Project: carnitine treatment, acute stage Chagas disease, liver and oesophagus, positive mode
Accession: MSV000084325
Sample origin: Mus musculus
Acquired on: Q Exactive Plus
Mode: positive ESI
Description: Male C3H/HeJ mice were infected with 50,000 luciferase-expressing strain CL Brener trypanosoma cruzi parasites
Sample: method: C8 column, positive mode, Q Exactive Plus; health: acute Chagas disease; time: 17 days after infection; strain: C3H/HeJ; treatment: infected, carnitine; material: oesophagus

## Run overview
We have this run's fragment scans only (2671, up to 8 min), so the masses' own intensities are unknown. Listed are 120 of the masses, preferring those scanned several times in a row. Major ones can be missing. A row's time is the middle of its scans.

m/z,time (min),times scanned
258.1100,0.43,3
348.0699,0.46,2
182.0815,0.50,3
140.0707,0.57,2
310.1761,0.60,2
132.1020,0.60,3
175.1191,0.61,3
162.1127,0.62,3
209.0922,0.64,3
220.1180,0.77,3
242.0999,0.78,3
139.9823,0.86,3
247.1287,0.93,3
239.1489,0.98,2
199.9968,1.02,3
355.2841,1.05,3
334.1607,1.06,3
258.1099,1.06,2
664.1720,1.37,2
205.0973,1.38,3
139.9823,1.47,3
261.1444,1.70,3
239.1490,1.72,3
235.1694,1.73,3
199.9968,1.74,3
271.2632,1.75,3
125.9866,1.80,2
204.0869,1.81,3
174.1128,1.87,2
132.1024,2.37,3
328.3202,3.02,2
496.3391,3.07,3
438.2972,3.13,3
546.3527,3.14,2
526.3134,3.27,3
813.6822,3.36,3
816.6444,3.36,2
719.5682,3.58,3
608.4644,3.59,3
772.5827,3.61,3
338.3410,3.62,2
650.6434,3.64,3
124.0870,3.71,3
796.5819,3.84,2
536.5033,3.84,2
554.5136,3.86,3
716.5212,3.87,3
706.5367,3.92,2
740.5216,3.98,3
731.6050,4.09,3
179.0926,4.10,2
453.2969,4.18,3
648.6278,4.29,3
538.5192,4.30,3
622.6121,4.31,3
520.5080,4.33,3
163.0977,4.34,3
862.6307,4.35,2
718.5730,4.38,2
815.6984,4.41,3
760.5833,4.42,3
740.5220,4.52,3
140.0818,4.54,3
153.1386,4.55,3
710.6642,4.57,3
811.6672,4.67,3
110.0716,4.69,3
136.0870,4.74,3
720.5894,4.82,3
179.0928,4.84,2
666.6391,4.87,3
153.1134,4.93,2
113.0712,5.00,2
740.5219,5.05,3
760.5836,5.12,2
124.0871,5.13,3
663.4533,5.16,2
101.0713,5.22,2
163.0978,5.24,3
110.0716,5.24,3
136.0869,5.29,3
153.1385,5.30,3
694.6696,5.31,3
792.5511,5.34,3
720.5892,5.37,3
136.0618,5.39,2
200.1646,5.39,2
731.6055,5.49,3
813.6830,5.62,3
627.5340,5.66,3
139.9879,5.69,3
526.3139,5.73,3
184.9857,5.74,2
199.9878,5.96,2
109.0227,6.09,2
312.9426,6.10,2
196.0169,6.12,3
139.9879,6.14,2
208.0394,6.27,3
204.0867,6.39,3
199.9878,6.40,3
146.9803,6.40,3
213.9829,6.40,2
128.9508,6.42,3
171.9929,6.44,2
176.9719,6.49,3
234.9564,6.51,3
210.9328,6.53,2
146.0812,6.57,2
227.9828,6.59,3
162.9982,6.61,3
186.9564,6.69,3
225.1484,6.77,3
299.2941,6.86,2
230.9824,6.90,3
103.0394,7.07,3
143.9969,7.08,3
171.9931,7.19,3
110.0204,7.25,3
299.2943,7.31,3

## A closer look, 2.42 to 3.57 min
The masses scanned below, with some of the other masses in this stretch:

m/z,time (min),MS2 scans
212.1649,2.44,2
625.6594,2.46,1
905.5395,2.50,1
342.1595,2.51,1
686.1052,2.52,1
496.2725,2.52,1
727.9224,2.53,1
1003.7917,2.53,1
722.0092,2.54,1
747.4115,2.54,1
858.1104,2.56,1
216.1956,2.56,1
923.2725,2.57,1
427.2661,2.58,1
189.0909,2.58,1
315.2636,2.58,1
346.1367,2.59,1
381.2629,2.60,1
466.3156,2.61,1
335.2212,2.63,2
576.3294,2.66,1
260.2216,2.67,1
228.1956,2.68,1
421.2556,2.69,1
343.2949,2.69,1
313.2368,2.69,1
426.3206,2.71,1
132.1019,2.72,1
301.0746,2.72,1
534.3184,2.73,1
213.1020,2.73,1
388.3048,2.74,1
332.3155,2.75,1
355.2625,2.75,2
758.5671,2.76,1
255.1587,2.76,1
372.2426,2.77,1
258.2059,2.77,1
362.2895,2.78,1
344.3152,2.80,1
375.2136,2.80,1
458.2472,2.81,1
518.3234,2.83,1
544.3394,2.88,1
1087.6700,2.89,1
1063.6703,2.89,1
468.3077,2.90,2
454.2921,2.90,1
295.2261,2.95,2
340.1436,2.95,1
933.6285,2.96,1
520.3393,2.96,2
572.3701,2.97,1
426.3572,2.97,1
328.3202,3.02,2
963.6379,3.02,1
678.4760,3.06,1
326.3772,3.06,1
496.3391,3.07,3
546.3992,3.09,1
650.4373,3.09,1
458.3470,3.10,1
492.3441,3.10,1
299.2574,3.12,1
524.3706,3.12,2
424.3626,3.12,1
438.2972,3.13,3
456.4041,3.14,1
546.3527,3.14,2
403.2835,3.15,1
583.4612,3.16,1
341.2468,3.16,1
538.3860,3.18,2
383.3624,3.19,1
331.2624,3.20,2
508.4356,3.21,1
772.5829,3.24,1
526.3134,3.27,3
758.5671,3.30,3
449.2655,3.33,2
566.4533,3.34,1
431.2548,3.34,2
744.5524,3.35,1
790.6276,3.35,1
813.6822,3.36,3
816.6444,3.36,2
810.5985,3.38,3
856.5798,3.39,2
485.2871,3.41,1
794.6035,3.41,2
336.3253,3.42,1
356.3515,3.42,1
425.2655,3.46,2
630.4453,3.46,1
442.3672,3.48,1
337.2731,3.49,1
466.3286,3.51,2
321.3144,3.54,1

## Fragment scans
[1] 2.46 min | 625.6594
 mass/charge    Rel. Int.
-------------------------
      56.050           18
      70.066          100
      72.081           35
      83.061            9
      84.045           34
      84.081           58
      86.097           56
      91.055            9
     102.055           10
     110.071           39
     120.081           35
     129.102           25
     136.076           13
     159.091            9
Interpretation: Small ions: 159.091 C10H11N2+, 120.081 C8H10N+, 110.071 C5H8N3+, 102.055 C4H8NO2+, 91.055 C7H7+, 86.097 C5H12N+, 84.081 C5H10N+, 84.045 C4H6NO+, 83.061 C4H7N2+, 72.081 C4H10N+, 70.066 C4H8N+, 56.050 C3H6N+. Possible markers: 120.081 (phenylalanine immonium), 110.071 (histidine immonium), 84.081 (lysine or pipecolate immonium). Tentative formulas, best first: C40H85N2O2+, score 0.18.

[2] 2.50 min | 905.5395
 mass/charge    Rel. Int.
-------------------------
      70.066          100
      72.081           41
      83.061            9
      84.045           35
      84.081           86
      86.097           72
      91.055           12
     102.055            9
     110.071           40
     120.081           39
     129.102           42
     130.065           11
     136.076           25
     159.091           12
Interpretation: Small ions: 159.091 C10H11N2+, 130.065 C9H8N+, 120.081 C8H10N+, 110.071 C5H8N3+, 102.055 C4H8NO2+, 91.055 C7H7+, 86.097 C5H12N+, 84.081 C5H10N+, 84.045 C4H6NO+, 83.061 C4H7N2+, 72.081 C4H10N+, 70.066 C4H8N+. Possible markers: 120.081 (phenylalanine immonium), 110.071 (histidine immonium), 86.097 (leucine or isoleucine immonium).

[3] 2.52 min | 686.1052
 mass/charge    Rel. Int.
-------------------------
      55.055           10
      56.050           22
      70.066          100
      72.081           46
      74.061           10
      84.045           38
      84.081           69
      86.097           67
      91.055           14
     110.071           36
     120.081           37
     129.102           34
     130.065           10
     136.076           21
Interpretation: Small ions: 130.065 C9H8N+, 120.081 C8H10N+, 110.071 C5H8N3+, 91.055 C7H7+, 86.097 C5H12N+, 84.081 C5H10N+, 84.045 C4H6NO+, 74.061 C3H8NO+, 72.081 C4H10N+, 70.066 C4H8N+, 56.050 C3H6N+, 55.055 C4H7+. Possible markers: 120.081 (phenylalanine immonium), 110.071 (histidine immonium), 86.097 (leucine or isoleucine immonium).

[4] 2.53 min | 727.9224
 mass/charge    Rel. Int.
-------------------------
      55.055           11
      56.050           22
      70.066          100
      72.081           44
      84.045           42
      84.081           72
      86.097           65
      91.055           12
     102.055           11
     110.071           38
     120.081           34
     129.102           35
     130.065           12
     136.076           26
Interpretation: Small ions: 130.065 C9H8N+, 120.081 C8H10N+, 110.071 C5H8N3+, 102.055 C4H8NO2+, 91.055 C7H7+, 86.097 C5H12N+, 84.081 C5H10N+, 84.045 C4H6NO+, 72.081 C4H10N+, 70.066 C4H8N+, 56.050 C3H6N+, 55.055 C4H7+. Possible markers: 120.081 (phenylalanine immonium), 110.071 (histidine immonium), 86.097 (leucine or isoleucine immonium).

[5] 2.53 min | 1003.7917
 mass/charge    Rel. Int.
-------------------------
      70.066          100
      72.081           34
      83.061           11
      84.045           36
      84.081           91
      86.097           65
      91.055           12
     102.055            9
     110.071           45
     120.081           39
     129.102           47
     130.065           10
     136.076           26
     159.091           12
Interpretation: Small ions: 159.091 C10H11N2+, 130.065 C9H8N+, 120.081 C8H10N+, 110.071 C5H8N3+, 102.055 C4H8NO2+, 91.055 C7H7+, 86.097 C5H12N+, 84.081 C5H10N+, 84.045 C4H6NO+, 83.061 C4H7N2+, 72.081 C4H10N+, 70.066 C4H8N+. Possible markers: 120.081 (phenylalanine immonium), 110.071 (histidine immonium), 86.097 (leucine or isoleucine immonium).

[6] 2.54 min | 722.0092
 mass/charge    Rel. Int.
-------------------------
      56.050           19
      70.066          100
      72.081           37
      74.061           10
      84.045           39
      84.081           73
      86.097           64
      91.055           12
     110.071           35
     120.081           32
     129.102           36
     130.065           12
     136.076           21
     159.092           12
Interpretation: Small ions: 159.092 C10H11N2+, 130.065 C9H8N+, 120.081 C8H10N+, 110.071 C5H8N3+, 91.055 C7H7+, 86.097 C5H12N+, 84.081 C5H10N+, 84.045 C4H6NO+, 74.061 C3H8NO+, 72.081 C4H10N+, 70.066 C4H8N+, 56.050 C3H6N+. Possible markers: 120.081 (phenylalanine immonium), 110.071 (histidine immonium), 86.097 (leucine or isoleucine immonium).

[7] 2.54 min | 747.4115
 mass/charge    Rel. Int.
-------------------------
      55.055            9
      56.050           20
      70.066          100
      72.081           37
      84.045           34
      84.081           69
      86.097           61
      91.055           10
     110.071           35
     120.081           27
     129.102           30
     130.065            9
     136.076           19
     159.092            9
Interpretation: Small ions: 159.092 C10H11N2+, 130.065 C9H8N+, 120.081 C8H10N+, 110.071 C5H8N3+, 91.055 C7H7+, 86.097 C5H12N+, 84.081 C5H10N+, 84.045 C4H6NO+, 72.081 C4H10N+, 70.066 C4H8N+, 56.050 C3H6N+, 55.055 C4H7+. Possible markers: 120.081 (phenylalanine immonium), 110.071 (histidine immonium), 86.097 (leucine or isoleucine immonium).

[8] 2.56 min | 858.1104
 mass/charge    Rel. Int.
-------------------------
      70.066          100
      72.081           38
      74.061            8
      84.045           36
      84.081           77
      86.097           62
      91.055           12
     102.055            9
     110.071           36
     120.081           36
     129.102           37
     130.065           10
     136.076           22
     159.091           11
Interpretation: Small ions: 159.091 C10H11N2+, 130.065 C9H8N+, 120.081 C8H10N+, 110.071 C5H8N3+, 102.055 C4H8NO2+, 91.055 C7H7+, 86.097 C5H12N+, 84.081 C5H10N+, 84.045 C4H6NO+, 74.061 C3H8NO+, 72.081 C4H10N+, 70.066 C4H8N+. Possible markers: 120.081 (phenylalanine immonium), 110.071 (histidine immonium), 86.097 (leucine or isoleucine immonium).

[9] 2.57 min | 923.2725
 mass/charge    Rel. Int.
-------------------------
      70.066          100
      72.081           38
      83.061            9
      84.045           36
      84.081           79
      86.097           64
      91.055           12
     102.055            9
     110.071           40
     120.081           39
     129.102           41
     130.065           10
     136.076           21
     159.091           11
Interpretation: Small ions: 159.091 C10H11N2+, 130.065 C9H8N+, 120.081 C8H10N+, 110.071 C5H8N3+, 102.055 C4H8NO2+, 91.055 C7H7+, 86.097 C5H12N+, 84.081 C5H10N+, 84.045 C4H6NO+, 83.061 C4H7N2+, 72.081 C4H10N+, 70.066 C4H8N+. Possible markers: 120.081 (phenylalanine immonium), 110.071 (histidine immonium), 86.097 (leucine or isoleucine immonium).

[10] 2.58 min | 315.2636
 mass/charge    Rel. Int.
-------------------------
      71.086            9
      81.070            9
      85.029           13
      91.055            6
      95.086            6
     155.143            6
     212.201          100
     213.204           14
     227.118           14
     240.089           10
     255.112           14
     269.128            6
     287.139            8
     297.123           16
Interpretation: Tentatively 2-[3-(decanoylamino)propyl-dimethylazaniumyl]acetate, CCCCCCCCCC(=O)NCCC[N+](C)(C)CC(=O)[O-] (C17H34N2O3, [M+H]+).
Peak assignments: 212.201: C13H26NO+ loss of C4H9NO2; 155.143: C10H19O+ loss of C7H16N2O2; 95.086: C7H11+; 91.055: C7H7+; 85.029: C4H5O2+; 81.070: C6H9+; 71.086: C5H11+
Candidates for C17H34N2O3 [M+H]+, with the chance of each: 2-[3-(decanoylamino)propyl-dimethylazaniumyl]acetate, CCCCCCCCCC(=O)NCCC[N+](C)(C)CC(=O)[O-] (64%); other (36%)

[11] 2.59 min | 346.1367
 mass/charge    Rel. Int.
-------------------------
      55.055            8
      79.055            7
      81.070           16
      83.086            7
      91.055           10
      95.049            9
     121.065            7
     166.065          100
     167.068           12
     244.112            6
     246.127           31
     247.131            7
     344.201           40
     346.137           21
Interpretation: Small ions: 95.049 C6H7O+, 91.055 C7H7+, 83.086 C6H11+, 81.070 C6H9+, 79.055 C6H7+, 55.055 C4H7+.

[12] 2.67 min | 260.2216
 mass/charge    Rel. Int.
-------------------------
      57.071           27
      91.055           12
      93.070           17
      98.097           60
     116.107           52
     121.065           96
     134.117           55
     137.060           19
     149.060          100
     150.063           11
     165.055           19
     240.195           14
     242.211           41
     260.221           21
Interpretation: Tentative composition C14H30NO3+.
Peak assignments: 260.221: C14H30NO3+ precursor; 242.211: C14H28NO2+ loss of H2O; 134.117: C6H16NO2+ loss of C8H14O; 121.065: C8H9O+; 116.107: C6H14NO+ loss of C8H16O2; 98.097: C6H12N+ loss of C8H18O3; 93.070: C7H9+; 91.055: C7H7+; 57.071: C4H9+
Candidates for C14H29NO3 [M+H]+, with the chance of each: N,N-bis(2-hydroxypropyl)octanamide, CCCCCCCC(=O)N(CC(C)O)CC(C)O (15%); N,N-bis(3-hydroxypropyl)octanamide, CCCCCCCC(=O)N(CCCO)CCCO (5%); other (80%)

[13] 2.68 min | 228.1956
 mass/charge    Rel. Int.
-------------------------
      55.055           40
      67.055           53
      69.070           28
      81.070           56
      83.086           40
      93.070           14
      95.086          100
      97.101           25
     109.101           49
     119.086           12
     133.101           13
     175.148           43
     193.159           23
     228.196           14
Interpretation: Tentative composition C13H26NO2+.
Peak assignments: 228.196: C13H26NO2+ precursor; 193.159: C13H21O+ loss of H2O + NH3; 175.148: C13H19+ loss of 2 H2O + NH3; 133.101: C10H13+; 119.086: C9H11+; 109.101: C8H13+ loss of C5H13NO2; 97.101: C7H13+ loss of C6H13NO2; 95.086: C7H11+ loss of C6H15NO2; 93.070: C7H9+; 83.086: C6H11+ loss of C7H15NO2; 81.070: C6H9+ loss of C7H17NO2; 69.070: C5H9+ loss of C8H17NO2; 67.055: C5H7+ loss of C8H19NO2; 55.055: C4H7+ loss of C9H19NO2

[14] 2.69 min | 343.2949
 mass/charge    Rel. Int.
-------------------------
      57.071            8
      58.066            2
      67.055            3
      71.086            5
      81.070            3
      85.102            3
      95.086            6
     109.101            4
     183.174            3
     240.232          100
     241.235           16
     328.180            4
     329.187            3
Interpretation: Neutral formula C19H38N2O3 ([M+H]+); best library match Lauramidopropyl betaine, SMILES CCCCCCCCCCCC(=O)NCCC[N+](C)(C)CC(=O)[O-]. Chain, branch and double-bond positions are not determined.
Peak assignments: 240.232: C15H30NO+ loss of C4H9NO2; 183.174: C12H23O+ loss of C7H16N2O2; 109.101: C8H13+; 95.086: C7H11+; 85.102: C6H13+; 81.070: C6H9+; 71.086: C5H11+; 67.055: C5H7+; 58.066: C3H8N+; 57.071: C4H9+

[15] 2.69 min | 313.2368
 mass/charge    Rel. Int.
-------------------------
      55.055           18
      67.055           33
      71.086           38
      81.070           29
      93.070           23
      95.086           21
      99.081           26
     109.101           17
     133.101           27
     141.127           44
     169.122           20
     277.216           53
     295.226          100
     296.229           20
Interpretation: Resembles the [M+H]+ spectrum of FA 18:3;O (m/z 295.2268); the precursor differs by +H2O. That gives C18H33O4+. Treat the relationship as a lead only.
Peak assignments: 295.226: C18H31O3+ loss of H2O; 277.216: C18H29O2+ loss of 2 H2O; 169.122: C10H17O2+ loss of C8H16O2; 141.127: C9H17O+ loss of C9H16O3; 133.101: C10H13+; 109.101: C8H13+; 99.081: C6H11O+; 95.086: C7H11+; 93.070: C7H9+; 81.070: C6H9+; 71.086: C5H11+; 67.055: C5H7+; 55.055: C4H7+

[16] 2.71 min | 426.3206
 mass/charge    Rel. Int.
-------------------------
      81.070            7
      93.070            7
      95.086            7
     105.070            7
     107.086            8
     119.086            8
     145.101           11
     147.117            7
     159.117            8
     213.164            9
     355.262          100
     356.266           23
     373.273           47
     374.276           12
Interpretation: [M+NH4]+, C24H40O5, CC(CCC(=O)O)C1CCC2C3C(O)CC4CC(O)CCC4(C)C3CC(O)C12C, cholic acid [level 2].
Peak assignments: 373.273: C24H37O3+ loss of 2 H2O + NH3; 355.262: C24H35O2+; 213.164: C16H21+; 159.117: C12H15+; 147.117: C11H15+; 145.101: C11H13+; 119.086: C9H11+; 107.086: C8H11+; 105.070: C8H9+; 95.086: C7H11+; 93.070: C7H9+; 81.070: C6H9+

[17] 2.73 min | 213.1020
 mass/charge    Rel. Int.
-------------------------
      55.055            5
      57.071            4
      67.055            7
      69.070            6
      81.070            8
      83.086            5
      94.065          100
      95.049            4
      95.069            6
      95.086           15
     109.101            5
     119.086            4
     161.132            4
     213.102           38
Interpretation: Tentatively 1,3-Diphenylurea, O=C(Nc1ccccc1)Nc1ccccc1 (C13H12N2O, [M+H]+). The call may need more than this one scan.
Peak assignments: 213.102: C13H13N2O+ precursor; 95.049: C6H7O+ loss of C7H6N2; 94.065: C6H8N+ loss of C7H5NO; 81.070: C6H9+ loss of C7H4N2O; 69.070: C5H9+ loss of C8H4N2O; 67.055: C5H7+ loss of C8H6N2O; 55.055: C4H7+ loss of C9H6N2O
Candidates for C13H12N2O [M+H]+, with the chance of each: 1,3-Diphenylurea, O=C(Nc1ccccc1)Nc1ccccc1 (59%); other (41%)

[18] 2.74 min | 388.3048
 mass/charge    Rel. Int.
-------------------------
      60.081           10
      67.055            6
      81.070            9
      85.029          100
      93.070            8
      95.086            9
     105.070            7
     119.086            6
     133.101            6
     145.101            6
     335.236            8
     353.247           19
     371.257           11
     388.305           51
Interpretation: Fragments are those of a acylcarnitine. Mass fits CAR 14:0;O, C21H41NO5, as [M+H]+.
Peak assignments: 388.305: C21H42NO5+ precursor; 145.101: C11H13+; 133.101: C10H13+; 119.086: C9H11+; 105.070: C8H9+; 95.086: C7H11+; 93.070: C7H9+; 85.029: C4H5O2+; 81.070: C6H9+; 67.055: C5H7+; 60.081: C3H10N+

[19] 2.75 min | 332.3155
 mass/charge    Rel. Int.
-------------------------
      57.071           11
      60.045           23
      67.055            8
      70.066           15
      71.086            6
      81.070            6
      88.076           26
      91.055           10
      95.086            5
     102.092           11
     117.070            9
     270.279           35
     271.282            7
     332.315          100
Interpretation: Tentative composition C19H42NO3+.
Peak assignments: 332.315: C19H42NO3+ precursor; 270.279: C17H36NO+ loss of C2H6O2; 95.086: C7H11+; 91.055: C7H7+; 81.070: C6H9+; 71.086: C5H11+; 67.055: C5H7+; 57.071: C4H9+

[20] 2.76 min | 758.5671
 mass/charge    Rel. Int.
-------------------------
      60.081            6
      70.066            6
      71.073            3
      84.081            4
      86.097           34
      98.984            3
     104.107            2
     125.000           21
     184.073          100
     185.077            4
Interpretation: PC 34:2, C42H80NO8P, [M+H]+; phosphatidylcholine by its class-specific fragments. Sum composition; the individual chains are not resolved.
Peak assignments: 184.073: C5H15NO4P+; 125.000: C2H6O4P+; 86.097: C5H12N+; 70.066: C4H8N+; 60.081: C3H10N+

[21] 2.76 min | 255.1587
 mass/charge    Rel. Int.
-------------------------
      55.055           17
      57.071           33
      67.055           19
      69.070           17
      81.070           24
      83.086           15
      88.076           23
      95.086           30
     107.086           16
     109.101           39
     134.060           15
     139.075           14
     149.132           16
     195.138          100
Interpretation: The ion is C14H23O4+.
Peak assignments: 195.138: C12H19O2+ loss of C2H4O2; 149.132: C11H17+ loss of C3H6O4; 139.075: C8H11O2+ loss of C6H12O2; 109.101: C8H13+ loss of C6H10O4; 107.086: C8H11+ loss of C6H12O4; 95.086: C7H11+ loss of C7H12O4; 83.086: C6H11+ loss of C8H12O4; 81.070: C6H9+ loss of C8H14O4; 69.070: C5H9+ loss of C9H14O4; 67.055: C5H7+ loss of C9H16O4; 57.071: C4H9+ loss of C10H14O4; 55.055: C4H7+

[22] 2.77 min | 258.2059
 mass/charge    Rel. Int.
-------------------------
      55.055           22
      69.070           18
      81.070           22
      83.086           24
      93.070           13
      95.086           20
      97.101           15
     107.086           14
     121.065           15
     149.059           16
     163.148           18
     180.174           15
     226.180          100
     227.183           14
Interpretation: C14H28NO3+; most likely C14H27NO3 as [M+H]+. No structure assigned.
Peak assignments: 226.180: C13H24NO2+ loss of CH4O; 180.174: C12H22N+ loss of C2H6O3; 163.148: C12H19+; 121.065: C8H9O+; 107.086: C8H11+; 97.101: C7H13+ loss of C7H15NO3; 95.086: C7H11+ loss of C7H17NO3; 93.070: C7H9+; 83.086: C6H11+ loss of C8H17NO3; 81.070: C6H9+ loss of C8H19NO3; 69.070: C5H9+ loss of C9H19NO3; 55.055: C4H7+

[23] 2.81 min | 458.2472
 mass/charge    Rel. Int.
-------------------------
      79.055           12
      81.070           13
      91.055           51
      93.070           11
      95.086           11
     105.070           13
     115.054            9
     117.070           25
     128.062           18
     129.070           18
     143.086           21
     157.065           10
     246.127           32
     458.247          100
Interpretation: Small ions: 143.086 C11H11+, 129.070 C10H9+, 117.070 C9H9+, 115.054 C9H7+, 105.070 C8H9+, 95.086 C7H11+, 93.070 C7H9+, 91.055 C7H7+, 81.070 C6H9+, 79.055 C6H7+. Possible markers: 91.055 (benzyl or tropylium). Tentative formulas, best first: C33H32NO+, score 0.46; C25H36N3O3S+, score 0.20.

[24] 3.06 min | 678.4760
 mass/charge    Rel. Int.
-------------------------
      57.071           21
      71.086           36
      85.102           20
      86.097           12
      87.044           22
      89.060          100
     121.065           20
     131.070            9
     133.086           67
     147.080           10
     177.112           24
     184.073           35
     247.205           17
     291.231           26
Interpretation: Small ions: 89.060 C4H9O2+, 87.044 C4H7O2+, 86.097 C5H12N+, 85.102 C6H13+, 71.086 C5H11+, 57.071 C4H9+. Possible markers: 89.060 (polyethylene glycol unit). Tentative formulas, best first: C35H68NO11+, score 0.27.

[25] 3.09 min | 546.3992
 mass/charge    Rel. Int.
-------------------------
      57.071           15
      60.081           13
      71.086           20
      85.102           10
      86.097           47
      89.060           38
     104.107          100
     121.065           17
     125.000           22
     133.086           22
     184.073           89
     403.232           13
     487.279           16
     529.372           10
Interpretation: Small ions: 104.107 C5H14NO+, 89.060 C4H9O2+, 86.097 C5H12N+, 85.102 C6H13+, 71.086 C5H11+, 60.081 C3H10N+, 57.071 C4H9+. Possible markers: 104.107 (choline), 89.060 (polyethylene glycol unit).

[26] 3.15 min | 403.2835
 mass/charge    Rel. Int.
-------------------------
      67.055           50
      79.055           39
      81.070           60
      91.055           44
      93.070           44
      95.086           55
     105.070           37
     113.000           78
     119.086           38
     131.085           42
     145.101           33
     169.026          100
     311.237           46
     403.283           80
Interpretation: The ion is C25H39O4+. A better scan would help confirm this.
Peak assignments: 403.283: C25H39O4+ precursor; 311.237: C22H31O+ loss of C3H8O3; 145.101: C11H13+; 131.085: C10H11+; 119.086: C9H11+; 105.070: C8H9+; 95.086: C7H11+; 93.070: C7H9+; 91.055: C7H7+; 81.070: C6H9+; 79.055: C6H7+; 67.055: C5H7+

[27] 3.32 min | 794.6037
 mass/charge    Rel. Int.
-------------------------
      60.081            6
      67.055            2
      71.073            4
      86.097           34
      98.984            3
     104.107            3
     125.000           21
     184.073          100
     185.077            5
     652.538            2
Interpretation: [M+H]+ of PC O-38:5, C46H84NO7P (rule-based lipid annotation).
Peak assignments: 184.073: C5H15NO4P+; 125.000: C2H6O4P+; 86.097: C5H12N+; 60.081: C3H10N+

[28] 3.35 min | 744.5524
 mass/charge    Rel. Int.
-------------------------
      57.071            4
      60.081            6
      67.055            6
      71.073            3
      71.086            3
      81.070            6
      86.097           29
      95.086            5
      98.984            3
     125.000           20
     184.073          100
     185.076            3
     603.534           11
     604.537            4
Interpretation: The ion is C41H79NO8P+.
Peak assignments: 603.534: C39H71O4+ loss of C2H8NO4P; 184.073: C5H15NO4P+; 125.000: C2H6O4P+; 95.086: C7H11+; 86.097: C5H12N+; 81.070: C6H9+; 67.055: C5H7+; 60.081: C3H10N+; 57.071: C4H9+

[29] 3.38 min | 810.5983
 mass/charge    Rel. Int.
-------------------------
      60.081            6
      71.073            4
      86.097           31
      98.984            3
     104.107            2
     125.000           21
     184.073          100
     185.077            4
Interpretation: PC 38:4, C46H84NO8P, [M+H]+; phosphatidylcholine by its class-specific fragments. Only the total of carbons and double bonds is known.
Peak assignments: 184.073: C5H15NO4P+; 125.000: C2H6O4P+; 86.097: C5H12N+; 60.081: C3H10N+

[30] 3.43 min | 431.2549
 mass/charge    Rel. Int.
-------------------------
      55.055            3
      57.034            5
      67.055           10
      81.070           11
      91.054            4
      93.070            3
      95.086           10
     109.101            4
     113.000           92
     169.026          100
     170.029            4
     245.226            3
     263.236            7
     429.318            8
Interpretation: The ion is C22H40O6P+. Another ion of the same compound would help confirm this.
Peak assignments: 263.236: C18H31O+ loss of C4H9O5P; 169.026: C4H10O5P+; 113.000: CH6O4P+; 109.101: C8H13+; 95.086: C7H11+; 81.070: C6H9+; 67.055: C5H7+; 57.034: C3H5O+

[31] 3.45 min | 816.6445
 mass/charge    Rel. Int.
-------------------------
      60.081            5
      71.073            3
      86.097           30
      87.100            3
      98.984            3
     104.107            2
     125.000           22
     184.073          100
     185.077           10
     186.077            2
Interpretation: Lipid: PC 38:1 (C46H90NO8P, [M+H]+).
Peak assignments: 184.073: C5H15NO4P+; 125.000: C2H6O4P+; 86.097: C5H12N+; 60.081: C3H10N+

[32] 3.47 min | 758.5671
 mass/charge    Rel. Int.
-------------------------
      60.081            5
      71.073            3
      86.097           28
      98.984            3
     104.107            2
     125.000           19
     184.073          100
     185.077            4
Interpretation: Fragments are those of a phosphatidylcholine. Mass fits PC 34:2, C42H80NO8P, as [M+H]+. Sum composition; the individual chains are not resolved.
Peak assignments: 184.073: C5H15NO4P+; 125.000: C2H6O4P+; 86.097: C5H12N+; 60.081: C3H10N+

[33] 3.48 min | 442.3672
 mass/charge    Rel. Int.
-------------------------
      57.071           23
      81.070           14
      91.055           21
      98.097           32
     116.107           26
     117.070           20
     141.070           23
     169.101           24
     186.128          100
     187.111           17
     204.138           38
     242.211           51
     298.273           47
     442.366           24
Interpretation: Tentative composition C29H48NO2+.
Peak assignments: 442.366: C29H48NO2+ precursor; 242.211: C14H28NO2+; 204.138: C13H18NO+; 187.111: C13H15O+; 186.128: C13H16N+; 169.101: C13H13+; 141.070: C11H9+; 117.070: C9H9+; 116.107: C6H14NO+; 98.097: C6H12N+; 91.055: C7H7+; 81.070: C6H9+; 57.071: C4H9+

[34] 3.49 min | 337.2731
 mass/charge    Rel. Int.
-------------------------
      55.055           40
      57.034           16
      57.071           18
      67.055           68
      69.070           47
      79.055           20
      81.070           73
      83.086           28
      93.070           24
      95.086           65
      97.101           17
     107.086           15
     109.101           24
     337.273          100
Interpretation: The ion is C21H37O3+. May be an in-source fragment.
Peak assignments: 337.273: C21H37O3+ precursor; 109.101: C8H13+; 107.086: C8H11+; 97.101: C7H13+; 95.086: C7H11+; 93.070: C7H9+; 83.086: C6H11+; 81.070: C6H9+; 79.055: C6H7+; 69.070: C5H9+; 67.055: C5H7+; 57.071: C4H9+; 57.034: C3H5O+; 55.055: C4H7+

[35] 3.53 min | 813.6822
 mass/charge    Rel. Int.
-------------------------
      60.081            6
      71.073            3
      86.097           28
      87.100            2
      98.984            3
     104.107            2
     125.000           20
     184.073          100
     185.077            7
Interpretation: Lipid: SM 42:2;O2 (C47H93N2O6P, [M+H]+).
Peak assignments: 184.073: C5H15NO4P+; 125.000: C2H6O4P+; 86.097: C5H12N+; 60.081: C3H10N+

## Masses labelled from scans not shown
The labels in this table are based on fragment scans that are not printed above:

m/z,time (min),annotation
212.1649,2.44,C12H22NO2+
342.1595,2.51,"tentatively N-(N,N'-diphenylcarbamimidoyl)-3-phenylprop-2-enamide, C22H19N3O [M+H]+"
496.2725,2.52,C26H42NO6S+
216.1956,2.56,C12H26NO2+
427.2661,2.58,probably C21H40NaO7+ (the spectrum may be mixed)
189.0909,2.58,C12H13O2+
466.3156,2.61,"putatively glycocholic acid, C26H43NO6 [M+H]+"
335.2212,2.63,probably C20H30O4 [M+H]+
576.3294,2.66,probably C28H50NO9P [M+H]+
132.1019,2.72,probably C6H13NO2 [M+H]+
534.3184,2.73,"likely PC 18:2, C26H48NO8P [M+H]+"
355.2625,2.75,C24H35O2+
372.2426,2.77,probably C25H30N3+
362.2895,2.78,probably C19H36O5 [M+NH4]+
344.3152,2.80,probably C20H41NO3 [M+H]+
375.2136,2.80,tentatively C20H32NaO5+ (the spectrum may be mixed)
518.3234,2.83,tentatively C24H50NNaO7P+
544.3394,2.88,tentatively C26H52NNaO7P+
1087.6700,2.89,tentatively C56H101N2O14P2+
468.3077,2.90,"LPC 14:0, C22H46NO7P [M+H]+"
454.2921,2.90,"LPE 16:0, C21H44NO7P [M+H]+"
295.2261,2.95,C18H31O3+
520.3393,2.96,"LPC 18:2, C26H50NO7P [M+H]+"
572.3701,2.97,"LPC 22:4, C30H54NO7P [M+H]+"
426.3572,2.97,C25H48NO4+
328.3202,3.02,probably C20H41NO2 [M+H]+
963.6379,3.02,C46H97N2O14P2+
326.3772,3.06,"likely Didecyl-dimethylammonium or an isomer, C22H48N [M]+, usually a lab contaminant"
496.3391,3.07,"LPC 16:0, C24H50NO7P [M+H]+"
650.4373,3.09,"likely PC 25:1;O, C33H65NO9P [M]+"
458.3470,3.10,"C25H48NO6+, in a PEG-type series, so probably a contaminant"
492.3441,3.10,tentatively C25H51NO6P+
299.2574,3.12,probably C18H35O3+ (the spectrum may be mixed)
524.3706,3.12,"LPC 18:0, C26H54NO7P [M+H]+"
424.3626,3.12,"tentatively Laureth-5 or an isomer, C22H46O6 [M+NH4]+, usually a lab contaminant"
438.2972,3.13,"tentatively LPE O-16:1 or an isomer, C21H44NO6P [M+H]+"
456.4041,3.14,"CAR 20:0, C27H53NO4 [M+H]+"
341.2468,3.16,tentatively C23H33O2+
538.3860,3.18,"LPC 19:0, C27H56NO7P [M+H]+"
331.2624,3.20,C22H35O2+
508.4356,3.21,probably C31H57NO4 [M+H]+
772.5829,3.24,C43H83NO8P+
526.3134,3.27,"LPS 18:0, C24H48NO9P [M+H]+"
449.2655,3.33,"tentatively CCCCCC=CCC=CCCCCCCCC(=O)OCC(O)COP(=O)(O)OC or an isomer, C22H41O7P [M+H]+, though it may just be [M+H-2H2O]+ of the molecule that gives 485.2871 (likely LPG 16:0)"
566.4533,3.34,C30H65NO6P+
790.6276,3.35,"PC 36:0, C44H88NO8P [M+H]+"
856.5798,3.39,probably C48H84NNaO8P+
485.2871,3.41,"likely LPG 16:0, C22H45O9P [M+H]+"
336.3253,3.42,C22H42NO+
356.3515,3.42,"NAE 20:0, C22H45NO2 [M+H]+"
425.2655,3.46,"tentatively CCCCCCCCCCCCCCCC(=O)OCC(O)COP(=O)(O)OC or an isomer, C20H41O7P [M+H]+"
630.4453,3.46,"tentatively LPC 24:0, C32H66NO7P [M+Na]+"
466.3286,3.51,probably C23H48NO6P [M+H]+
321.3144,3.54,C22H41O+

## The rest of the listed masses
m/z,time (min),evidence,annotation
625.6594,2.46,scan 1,unassigned
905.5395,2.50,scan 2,unassigned
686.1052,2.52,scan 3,unassigned
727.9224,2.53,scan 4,unassigned
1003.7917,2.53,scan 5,unassigned
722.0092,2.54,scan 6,unassigned
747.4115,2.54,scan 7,unassigned
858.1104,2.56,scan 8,unassigned
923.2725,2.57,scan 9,unassigned
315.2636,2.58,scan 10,"tentatively 2-[3-(decanoylamino)propyl-dimethylazaniumyl]acetate, C17H34N2O3 [M+H]+, usually a lab contaminant"
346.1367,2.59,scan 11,unassigned
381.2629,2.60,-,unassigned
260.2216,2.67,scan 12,tentatively C14H30NO3+
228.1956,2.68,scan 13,tentatively C13H26NO2+
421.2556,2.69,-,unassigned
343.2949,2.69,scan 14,"putatively Lauramidopropyl betaine or an isomer, C19H38N2O3 [M+H]+, usually a lab contaminant"
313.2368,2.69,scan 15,C18H33O4+
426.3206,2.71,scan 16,"putatively cholic acid, C24H40O5 [M+NH4]+"
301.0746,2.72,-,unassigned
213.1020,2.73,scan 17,"tentatively 1,3-Diphenylurea, C13H12N2O [M+H]+, usually a lab contaminant"
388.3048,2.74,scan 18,"CAR 14:0;O, C21H41NO5 [M+H]+"
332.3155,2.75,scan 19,tentatively C19H42NO3+
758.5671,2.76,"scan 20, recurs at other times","PC 34:2, C42H80NO8P [M+H]+ (perhaps background, or a peak's tail)"
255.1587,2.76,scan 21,C14H23O4+
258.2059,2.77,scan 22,probably C14H27NO3 [M+H]+
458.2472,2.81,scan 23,unassigned
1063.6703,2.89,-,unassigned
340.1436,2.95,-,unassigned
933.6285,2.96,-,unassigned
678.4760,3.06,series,"likely an ethoxylated polymer, one of a series with steps of C2H4O"
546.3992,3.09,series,"likely an ethoxylated polymer, one of a series with steps of C2H4O"
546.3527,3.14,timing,probably [M+Na]+ of the molecule that gives 524.3706 (LPC 18:0)
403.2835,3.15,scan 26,probably C25H39O4+
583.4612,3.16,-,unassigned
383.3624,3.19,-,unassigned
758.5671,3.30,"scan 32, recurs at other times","PC 34:2, C42H80NO8P [M+H]+ (perhaps background, or a peak's tail)"
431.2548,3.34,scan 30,probably C22H40O6P+
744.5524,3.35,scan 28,C41H79NO8P+
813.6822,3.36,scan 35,"SM 42:2;O2, C47H93N2O6P [M+H]+"
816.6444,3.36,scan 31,"PC 38:1, C46H90NO8P [M+H]+"
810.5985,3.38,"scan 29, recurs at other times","PC 38:4, C46H84NO8P [M+H]+ (perhaps background, or a peak's tail)"
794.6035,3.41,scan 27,"PC O-38:5, C46H84NO7P [M+H]+"
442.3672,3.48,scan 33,tentatively C29H48NO2+
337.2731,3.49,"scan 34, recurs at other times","C21H37O3+ (perhaps background, or a peak's tail)"

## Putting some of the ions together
- At 3.12 min, 2 masses probably come from one molecule, LPC 18:0 (C26H54NO7P): 524.3706 [M+H]+ and 546.3527 [M+Na]+.